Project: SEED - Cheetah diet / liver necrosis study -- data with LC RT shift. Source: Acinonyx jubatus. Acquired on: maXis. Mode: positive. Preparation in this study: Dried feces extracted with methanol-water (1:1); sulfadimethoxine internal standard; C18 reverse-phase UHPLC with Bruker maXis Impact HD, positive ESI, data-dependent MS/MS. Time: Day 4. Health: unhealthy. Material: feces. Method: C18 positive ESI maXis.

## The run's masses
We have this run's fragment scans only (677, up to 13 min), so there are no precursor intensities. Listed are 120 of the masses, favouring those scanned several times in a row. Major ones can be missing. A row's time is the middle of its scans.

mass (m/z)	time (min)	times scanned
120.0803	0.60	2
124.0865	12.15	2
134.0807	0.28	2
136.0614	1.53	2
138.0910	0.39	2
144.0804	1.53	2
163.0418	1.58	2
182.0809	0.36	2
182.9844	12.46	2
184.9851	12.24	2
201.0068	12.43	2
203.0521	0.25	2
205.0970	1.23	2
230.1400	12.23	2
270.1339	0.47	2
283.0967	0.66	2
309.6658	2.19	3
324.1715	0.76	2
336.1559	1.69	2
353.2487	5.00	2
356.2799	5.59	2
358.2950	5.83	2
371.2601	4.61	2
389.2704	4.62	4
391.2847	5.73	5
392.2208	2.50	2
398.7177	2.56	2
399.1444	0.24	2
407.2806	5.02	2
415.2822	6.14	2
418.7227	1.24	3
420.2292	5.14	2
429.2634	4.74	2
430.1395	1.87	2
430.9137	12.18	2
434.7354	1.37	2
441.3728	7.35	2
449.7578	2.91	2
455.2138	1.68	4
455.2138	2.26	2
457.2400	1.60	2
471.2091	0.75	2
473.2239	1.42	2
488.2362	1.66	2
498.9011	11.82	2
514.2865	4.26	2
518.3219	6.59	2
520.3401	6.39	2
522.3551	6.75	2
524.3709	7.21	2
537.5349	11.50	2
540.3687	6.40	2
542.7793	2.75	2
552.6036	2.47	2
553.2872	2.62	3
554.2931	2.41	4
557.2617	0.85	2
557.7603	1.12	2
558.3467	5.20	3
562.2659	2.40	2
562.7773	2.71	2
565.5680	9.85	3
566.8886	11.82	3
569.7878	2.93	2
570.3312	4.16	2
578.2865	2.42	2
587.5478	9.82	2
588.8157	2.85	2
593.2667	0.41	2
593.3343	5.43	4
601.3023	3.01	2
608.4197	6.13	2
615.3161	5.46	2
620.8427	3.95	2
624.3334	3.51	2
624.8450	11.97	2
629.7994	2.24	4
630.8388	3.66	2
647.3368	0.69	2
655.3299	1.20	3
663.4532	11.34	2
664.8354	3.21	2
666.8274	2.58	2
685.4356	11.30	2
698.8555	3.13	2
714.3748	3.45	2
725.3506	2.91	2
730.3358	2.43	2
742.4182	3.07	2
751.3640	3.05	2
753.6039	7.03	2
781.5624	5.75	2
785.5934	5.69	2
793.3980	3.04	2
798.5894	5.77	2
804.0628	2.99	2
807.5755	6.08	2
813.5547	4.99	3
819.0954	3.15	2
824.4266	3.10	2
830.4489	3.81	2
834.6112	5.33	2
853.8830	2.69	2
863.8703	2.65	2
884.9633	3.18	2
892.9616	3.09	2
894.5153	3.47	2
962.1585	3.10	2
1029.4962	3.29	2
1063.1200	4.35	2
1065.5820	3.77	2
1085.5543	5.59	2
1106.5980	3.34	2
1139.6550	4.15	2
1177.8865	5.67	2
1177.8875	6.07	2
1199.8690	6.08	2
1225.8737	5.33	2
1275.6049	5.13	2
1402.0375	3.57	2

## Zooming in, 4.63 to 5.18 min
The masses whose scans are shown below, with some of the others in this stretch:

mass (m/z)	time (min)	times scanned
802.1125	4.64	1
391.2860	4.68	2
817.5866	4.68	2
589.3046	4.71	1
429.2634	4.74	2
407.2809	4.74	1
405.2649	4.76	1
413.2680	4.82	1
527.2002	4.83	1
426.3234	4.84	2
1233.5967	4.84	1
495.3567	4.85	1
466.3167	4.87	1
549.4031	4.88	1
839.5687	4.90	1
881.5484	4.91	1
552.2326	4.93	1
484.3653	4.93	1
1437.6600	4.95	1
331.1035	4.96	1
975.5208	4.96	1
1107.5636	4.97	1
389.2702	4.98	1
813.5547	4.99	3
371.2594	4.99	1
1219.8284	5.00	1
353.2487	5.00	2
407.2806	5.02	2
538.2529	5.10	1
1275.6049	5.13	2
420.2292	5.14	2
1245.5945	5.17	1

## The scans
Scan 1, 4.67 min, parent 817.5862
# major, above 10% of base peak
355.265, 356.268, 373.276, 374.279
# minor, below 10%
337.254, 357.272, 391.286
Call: Fragments: 373.276 C24H37O3+, 355.265 C24H35O2+, 337.254 C24H33O+. Composition C48H81O10+; not identified further. Class: Steroids and steroid derivatives.

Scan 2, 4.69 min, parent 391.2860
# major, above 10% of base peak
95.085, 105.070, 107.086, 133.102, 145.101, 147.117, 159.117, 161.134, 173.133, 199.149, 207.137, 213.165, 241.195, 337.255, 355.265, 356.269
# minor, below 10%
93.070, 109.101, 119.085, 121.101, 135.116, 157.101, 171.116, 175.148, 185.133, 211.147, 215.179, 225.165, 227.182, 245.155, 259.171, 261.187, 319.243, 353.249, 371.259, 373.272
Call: Composition C24H39O4+; not identified further. Class: Steroids and steroid derivatives. This scan alone may not settle the call.
Candidates, with the chance of each: Apocholic acid, CC(CCC(=O)O)C1CCC2=C3CCC4CC(O)CCC4(C)C3CC(O)C21C as [M+H]+, p=18% | 7alpha,12alpha-Dihydroxy-5beta-chol-3-en-24-oic Acid, CC(CCC(=O)O)C1CCC2C3C(O)CC4C=CCCC4(C)C3CC(O)C12C as [M+H]+, p=7% | cholic acid, CC(CCC(=O)O)C1CCC2C3C(O)CC4CC(O)CCC4(C)C3CC(O)C12C as [M+H-H2O]+, p=6% | 3a,4b,12a-Trihydroxy-5b-cholanoic acid, CC(CCC(=O)O)C1CCC2C3CCC4C(O)C(O)CCC4(C)C3CC(O)C12C as [M+H-H2O]+, p=3% | other, p=66%

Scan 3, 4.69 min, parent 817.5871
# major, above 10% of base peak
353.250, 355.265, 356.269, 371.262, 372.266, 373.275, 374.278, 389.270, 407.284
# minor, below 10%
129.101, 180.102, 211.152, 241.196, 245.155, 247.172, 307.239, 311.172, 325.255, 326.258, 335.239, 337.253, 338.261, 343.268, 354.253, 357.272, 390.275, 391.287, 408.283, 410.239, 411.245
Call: Assigned product ions: 389.270 C24H37O4+, 373.275 C24H37O3+, 371.262 C24H35O3+, 355.265 C24H35O2+. Composition C48H81O10+; not identified further. Class: Steroids and steroid derivatives.

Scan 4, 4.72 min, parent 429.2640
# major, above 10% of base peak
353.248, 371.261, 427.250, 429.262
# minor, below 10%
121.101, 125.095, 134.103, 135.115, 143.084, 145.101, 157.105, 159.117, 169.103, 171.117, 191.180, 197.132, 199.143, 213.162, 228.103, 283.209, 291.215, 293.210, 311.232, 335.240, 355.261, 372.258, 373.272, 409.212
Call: Composition C24H38NaO5+; not identified further. This scan alone may not settle the call.

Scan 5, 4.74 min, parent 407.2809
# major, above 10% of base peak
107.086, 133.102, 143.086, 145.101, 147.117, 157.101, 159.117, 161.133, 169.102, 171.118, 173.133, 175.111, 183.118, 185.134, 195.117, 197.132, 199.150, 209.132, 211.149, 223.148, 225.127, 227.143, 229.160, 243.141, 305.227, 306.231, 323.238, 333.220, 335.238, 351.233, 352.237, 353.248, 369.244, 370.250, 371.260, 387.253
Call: Fragments: 353.248 C24H33O2+, 323.238 C23H31O+. Composition C24H39O5+; not identified further. Class: Steroids and steroid derivatives.

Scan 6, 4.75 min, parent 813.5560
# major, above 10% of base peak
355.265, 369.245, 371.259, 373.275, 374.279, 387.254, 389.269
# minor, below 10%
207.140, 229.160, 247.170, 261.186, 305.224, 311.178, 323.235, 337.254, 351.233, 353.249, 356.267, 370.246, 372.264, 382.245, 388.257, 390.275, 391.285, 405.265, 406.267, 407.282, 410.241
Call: Assigned product ions: 389.269 C24H37O4+, 387.254 C24H35O4+, 373.275 C24H37O3+, 371.259 C24H35O3+, 355.265 C24H35O2+, 351.233 C24H31O2+. Best ion formula, uncertain: C48H77O10+.

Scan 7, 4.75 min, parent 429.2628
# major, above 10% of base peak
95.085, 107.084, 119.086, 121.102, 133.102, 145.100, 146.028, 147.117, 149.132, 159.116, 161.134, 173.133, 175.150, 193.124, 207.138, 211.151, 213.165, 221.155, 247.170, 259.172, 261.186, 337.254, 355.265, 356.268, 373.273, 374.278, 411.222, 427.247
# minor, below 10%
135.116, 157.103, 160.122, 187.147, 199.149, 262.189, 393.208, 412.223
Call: Peaks explained: 355.265 C24H35O2+, 261.186 C17H25O2+, 247.170 C16H23O2+, 161.134 C12H17+, 147.117 C11H15+, 133.102 C10H13+. Level 3: related to the [M+Na]+ ion of 6a,12a-Dihydroxylithocholic acid, CC(CCC(=O)O)C1CCC2C3CC(O)C4CC(O)CCC4(C)C3CC(O)C12C, with -H2 (-2.0157 Da). Formula C24H38O5, [M+Na]+. Treat the relationship as a lead only.

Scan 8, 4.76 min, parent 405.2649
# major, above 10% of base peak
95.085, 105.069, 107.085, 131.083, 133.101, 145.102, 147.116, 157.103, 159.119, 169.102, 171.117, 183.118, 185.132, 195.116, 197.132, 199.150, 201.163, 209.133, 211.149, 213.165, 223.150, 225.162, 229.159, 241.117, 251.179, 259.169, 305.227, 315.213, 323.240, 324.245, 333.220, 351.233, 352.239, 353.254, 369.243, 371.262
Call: Fragments: 369.243 C24H33O3+, 351.233 C24H31O2+, 323.240 C23H31O+, 305.227 C23H29+, 211.149 C16H19+, 197.132 C15H17+. Formula C24H36O5, ion [M+H]+. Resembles 3a-7,12-diketo-cholanic-acid (CC(CCC(=O)O)C1CCC2C3C(=O)CC4CC(O)CCC4(C)C3CC(=O)C12C) but not peak for peak; possibly an isomer. Belongs to Lipids and lipid-like molecules / Steroids and steroid derivatives.

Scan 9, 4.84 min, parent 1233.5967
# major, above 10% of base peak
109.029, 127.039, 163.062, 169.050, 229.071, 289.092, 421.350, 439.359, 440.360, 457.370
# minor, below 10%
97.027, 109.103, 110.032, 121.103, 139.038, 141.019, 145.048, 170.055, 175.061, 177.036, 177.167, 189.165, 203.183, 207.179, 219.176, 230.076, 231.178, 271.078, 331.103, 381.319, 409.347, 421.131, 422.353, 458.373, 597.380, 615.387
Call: Assigned product ions: 457.370 C30H49O3+, 439.359 C30H47O2+, 289.092 C12H17O8+, 229.071 C10H13O6+, 169.050 C8H9O4+, 109.029 C6H5O2+. Composition C59H93O27+; not identified further. Class: Organooxygen compounds.

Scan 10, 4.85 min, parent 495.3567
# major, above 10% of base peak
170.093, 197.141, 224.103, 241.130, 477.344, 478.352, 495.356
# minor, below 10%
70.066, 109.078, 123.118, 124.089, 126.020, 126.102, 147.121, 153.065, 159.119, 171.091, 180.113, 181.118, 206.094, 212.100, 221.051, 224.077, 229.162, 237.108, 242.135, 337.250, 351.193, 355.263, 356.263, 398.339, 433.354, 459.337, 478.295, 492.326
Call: Assigned ions: 477.344 C26H45N4O4+, 241.130 C10H17N4O3+. Ion C26H47N4O5+, likely [M+H]+ of C26H46N4O5; structure open.
Candidates for C26H46N4O5 [M+H]+, with the chance of each: CCCCCCCCCCCCCC(O)CC(=O)NCCC(=O)NC(Cc1cncn1C)C(=O)O (in silico), p=6% | Cn1cncc1CC(NC(=O)CCNC(=O)CCCCCCCCCCCCCCCO)C(=O)O (in silico), p=4% | other, p=90%

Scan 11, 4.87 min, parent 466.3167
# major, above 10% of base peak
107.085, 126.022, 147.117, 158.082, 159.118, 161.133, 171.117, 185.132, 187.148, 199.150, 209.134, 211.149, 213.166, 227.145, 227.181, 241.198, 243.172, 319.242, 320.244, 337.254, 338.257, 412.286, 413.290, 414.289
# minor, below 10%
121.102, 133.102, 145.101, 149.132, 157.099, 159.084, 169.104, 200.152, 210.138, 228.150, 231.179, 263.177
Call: Fragment formulas: 412.286 C26H38NO3+, 337.254 C24H33O+, 319.242 C24H31+. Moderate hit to glycocholic acid, CC(CCC(=O)NCC(=O)O)C1CCC2C3C(O)CC4CC(O)CCC4(C)C3CC(O)C12C; C26H43NO6 as [M+H]+. The formula is firmer than the structure. Belongs to Steroids and steroid derivatives.

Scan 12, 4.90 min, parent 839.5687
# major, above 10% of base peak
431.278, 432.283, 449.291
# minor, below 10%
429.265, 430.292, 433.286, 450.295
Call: Composition C48H80NaO10+; not identified further. Class: Steroids and steroid derivatives.

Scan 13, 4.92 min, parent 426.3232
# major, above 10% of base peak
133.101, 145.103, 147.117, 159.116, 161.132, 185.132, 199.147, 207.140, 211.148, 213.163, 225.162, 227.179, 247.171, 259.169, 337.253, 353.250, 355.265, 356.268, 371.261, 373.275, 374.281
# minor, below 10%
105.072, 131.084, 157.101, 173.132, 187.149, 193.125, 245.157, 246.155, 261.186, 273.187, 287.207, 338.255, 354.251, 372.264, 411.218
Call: Fragment formulas: 373.275 C24H37O3+, 355.265 C24H35O2+. cholic acid, CC(CCC(=O)O)C1CCC2C3C(O)CC4CC(O)CCC4(C)C3CC(O)C12C or a close isomer (C24H40O5, [M+NH4]+). Class: Steroids and steroid derivatives.
Candidates for C24H40O5 [M+NH4]+, with the chance of each: cholic acid, CC(CCC(=O)O)C1CCC2C3C(O)CC4CC(O)CCC4(C)C3CC(O)C12C, p=43% | Muricholic acid, CC(CCC(=O)O)C1CCC2C3C(O)C(O)C4CC(O)CCC4(C)C3CCC12C, p=10% | CC(CCC(=O)O)C1C(O)CC2C3C(O)CC4CCCCC4(C)C3CC(O)C21C, p=7% | CC(CCC(=O)O)C1CC(O)C2C3CCC4CC(O)CCC4(C)C3C(O)CC12C, p=5% | 1,3,12-Trihydroxycholan-24-oic acid, CC(CCC(=O)O)C1CCC2C3CCC4CC(O)CC(O)C4(C)C3CC(O)C12C, p=4% | other, p=31%

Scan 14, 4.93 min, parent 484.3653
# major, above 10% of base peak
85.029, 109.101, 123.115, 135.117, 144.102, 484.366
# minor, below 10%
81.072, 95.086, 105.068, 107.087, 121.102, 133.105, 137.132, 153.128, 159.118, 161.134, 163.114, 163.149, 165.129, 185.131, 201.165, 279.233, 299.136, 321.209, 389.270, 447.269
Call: Fragment formulas: 135.117 C10H15+, 109.101 C8H13+, 85.029 C4H5O2+. Fragments are those of a acylcarnitine. Mass fits CAR 20:2;O2, C27H49NO6, as [M+H]+. Only the carbons, unsaturation and extra oxygens of the chain are known.

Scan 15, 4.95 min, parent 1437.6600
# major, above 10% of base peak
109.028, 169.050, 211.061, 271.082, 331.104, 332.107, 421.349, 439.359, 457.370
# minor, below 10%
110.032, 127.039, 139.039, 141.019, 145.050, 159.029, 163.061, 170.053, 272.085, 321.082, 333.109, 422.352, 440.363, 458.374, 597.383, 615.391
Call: soyasaponin Ab, C67H104O33, [M+H]+, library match (level 2). SMILES O1C(CO)C(O)C(O)C(O)C1OC1C(OC2C(OC3CCC4(C)C(CCC5(C)C4CC=C4C6CC(C)(C)C(O)C(OC7OCC(O)C(OC8OC(COC(C)=O)C(OC(C)=O)C(OC(C)=O)C8OC(C)=O)C7O)C6(C)CCC45C)C3(C)CO)OC(C(=O)O)C(O)C2O)OC(CO)C(O)C1O Isomers are not excluded. Class: Prenol lipids.

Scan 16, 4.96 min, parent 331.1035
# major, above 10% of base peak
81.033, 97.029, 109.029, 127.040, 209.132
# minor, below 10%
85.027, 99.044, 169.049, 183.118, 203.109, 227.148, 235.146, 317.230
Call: Fragments: 169.049 C8H9O4+, 127.040 C6H7O3+, 109.029 C6H5O2+, 99.044 C5H7O2+, 97.029 C5H5O2+, 81.033 C5H5O+. Composition C14H19O9+; not identified further. Class: Carboxylic acids and derivatives.
Candidates for C14H20O10 [M+H-H2O]+, with the chance of each: CC(=O)OCC1OC(O)C(OC(C)=O)C(OC(C)=O)C1OC(C)=O, p=18% | other, p=82%

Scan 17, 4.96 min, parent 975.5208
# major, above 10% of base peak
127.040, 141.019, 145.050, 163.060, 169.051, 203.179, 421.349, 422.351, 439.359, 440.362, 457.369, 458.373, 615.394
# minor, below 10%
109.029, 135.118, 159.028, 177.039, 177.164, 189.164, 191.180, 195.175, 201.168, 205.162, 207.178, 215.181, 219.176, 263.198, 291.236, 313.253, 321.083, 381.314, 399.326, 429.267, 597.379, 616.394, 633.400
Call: Assigned product ions: 457.369 C30H49O3+, 439.359 C30H47O2+, 163.060 C6H11O5+. Ion C48H79O20+, likely [M+H]+ of C48H78O20; structure open.

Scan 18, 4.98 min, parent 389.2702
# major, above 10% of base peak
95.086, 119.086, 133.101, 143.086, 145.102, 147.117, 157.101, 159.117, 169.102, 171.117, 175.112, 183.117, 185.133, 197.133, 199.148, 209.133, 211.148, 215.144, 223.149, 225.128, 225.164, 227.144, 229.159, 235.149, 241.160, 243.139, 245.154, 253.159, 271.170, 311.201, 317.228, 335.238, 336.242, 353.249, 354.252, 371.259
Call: Fragments: 353.249 C24H33O2+, 335.238 C24H31O+. Composition C24H37O4+; not identified further. Class: Steroids and steroid derivatives.

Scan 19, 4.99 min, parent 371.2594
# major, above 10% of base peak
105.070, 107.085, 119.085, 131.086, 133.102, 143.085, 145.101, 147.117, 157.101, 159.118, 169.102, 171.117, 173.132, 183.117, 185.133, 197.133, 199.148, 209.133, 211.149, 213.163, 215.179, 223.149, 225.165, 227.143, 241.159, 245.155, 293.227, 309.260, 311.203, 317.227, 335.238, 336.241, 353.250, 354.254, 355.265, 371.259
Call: Fragments: 353.250 C24H33O2+, 335.238 C24H31O+, 227.143 C16H19O+, 211.149 C16H19+, 197.133 C15H17+, 159.118 C12H15+. Composition C24H35O3+; not identified further. Class: Steroids and steroid derivatives. May be an in-source fragment.

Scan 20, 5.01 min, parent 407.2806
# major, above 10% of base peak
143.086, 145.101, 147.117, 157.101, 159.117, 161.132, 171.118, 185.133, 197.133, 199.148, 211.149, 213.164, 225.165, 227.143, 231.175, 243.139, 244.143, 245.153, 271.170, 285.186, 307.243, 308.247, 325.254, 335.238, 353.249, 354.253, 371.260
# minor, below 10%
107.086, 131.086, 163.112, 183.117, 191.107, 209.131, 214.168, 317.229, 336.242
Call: Assigned product ions: 353.249 C24H33O2+, 307.243 C23H31+, 213.164 C16H21+. Putatively 3-alpha-7-beta-12-keto (C24H38O5, [M+H]+): CC(CCC(=O)O)C1CCC2C3C(O)CC4CC(O)CCC4(C)C3CC(=O)C12C. Belongs to Lipids and lipid-like molecules > Steroids and steroid derivatives.

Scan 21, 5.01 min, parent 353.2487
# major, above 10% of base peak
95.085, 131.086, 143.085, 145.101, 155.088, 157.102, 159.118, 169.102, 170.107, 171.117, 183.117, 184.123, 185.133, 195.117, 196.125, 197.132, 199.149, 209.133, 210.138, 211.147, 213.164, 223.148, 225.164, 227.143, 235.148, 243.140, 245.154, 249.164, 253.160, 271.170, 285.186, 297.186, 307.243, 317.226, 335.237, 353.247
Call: Peaks explained: 235.148 C18H19+, 143.085 C11H11+. Composition C24H33O2+; not identified further. Class: Steroids and steroid derivatives. May be an in-source fragment.

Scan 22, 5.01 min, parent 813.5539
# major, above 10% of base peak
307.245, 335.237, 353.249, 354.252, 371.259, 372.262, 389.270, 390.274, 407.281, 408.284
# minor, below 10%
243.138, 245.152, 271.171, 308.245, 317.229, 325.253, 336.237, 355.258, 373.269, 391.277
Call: Appears at about the same time as scan 20, and together they fit one molecule, C24H38O5, as [M+H]+ there and [2M+H]+ here. That would make the ion C48H77O10+.

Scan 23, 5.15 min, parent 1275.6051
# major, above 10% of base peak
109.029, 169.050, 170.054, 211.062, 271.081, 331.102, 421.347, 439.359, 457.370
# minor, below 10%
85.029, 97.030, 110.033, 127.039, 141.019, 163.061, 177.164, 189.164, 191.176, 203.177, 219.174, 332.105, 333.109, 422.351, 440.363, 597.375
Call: Assigned ions: 331.102 C14H19O9+, 169.050 C8H9O4+, 109.029 C6H5O2+. [M+H]+ of C61H94O28; probably Soyasaponin Af, CC(=O)OCC1OC(OC2C(O)COC(OC3C(O)C(C)(C)CC4C5=CCC6C7(C)CCC(OC8OC(C(=O)O)C(O)C(O)C8OC8OC(CO)C(O)C(O)C8O)C(C)(CO)C7CCC6(C)C5(C)CCC43C)C2O)C(OC(C)=O)C(OC(C)=O)C1OC(C)=O or a near isomer. Class: Organooxygen compounds.

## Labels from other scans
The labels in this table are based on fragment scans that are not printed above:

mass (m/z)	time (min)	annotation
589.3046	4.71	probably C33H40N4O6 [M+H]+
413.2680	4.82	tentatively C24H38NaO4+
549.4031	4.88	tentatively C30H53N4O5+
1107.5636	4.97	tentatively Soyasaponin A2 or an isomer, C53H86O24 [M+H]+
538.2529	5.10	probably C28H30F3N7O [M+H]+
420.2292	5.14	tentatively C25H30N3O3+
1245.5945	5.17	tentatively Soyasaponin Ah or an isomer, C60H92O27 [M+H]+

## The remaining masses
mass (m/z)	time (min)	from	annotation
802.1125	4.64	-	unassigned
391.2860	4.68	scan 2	probably C24H39O4+
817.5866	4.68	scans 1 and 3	C48H81O10+
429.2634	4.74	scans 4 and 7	probably C24H38O5 [M+Na]+
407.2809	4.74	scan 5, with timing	probably [M+H]+ of the molecule that gives 429.2634 (C24H38O5)
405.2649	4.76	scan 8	tentatively 3a-7,12-diketo-cholanic-acid or an isomer, C24H36O5 [M+H]+
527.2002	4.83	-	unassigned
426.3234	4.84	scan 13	cholic acid or an isomer, C24H40O5 [M+NH4]+
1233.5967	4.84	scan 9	C59H93O27+
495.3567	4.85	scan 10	probably C26H46N4O5 [M+H]+
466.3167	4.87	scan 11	tentatively glycocholic acid or an isomer, C26H43NO6 [M+H]+
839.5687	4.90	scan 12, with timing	probably [2M+Na]+ of the molecule that gives 426.3234 (cholic acid or an isomer)
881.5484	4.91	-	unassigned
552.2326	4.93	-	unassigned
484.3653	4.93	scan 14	CAR 20:2;O2, C27H49NO6 [M+H]+
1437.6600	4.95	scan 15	putatively soyasaponin Ab or an isomer, C67H104O33 [M+H]+
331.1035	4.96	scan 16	C14H19O9+
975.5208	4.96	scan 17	probably C48H78O20 [M+H]+
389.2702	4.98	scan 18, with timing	probably [M+H-H2O]+ of the molecule that gives 407.2806 (putatively 3-alpha-7-beta-12-keto)
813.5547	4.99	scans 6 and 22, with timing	probably [2M+H]+ of the molecule that gives 407.2806 (putatively 3-alpha-7-beta-12-keto)
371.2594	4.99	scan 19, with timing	probably [M+H-2H2O]+ of the molecule that gives 407.2806 (putatively 3-alpha-7-beta-12-keto)
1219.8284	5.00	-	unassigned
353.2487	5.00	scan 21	C24H33O2+
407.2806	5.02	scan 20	putatively 3-alpha-7-beta-12-keto, C24H38O5 [M+H]+
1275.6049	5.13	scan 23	likely Soyasaponin Af or an isomer, C61H94O28 [M+H]+

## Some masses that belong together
- At 4.74 min, 2 masses probably come from one molecule, C24H38O5: 429.2634 [M+Na]+ and 407.2809 [M+H]+.
- At 4.84 min, 2 masses probably come from one molecule, cholic acid or an isomer (C24H40O5): 426.3234 [M+NH4]+ and 839.5687 [2M+Na]+.
- At 5.02 min, 4 masses probably come from one molecule, putatively 3-alpha-7-beta-12-keto (C24H38O5): 407.2806 [M+H]+, 389.2702 [M+H-H2O]+, 371.2594 [M+H-2H2O]+ and 813.5547 [2M+H]+.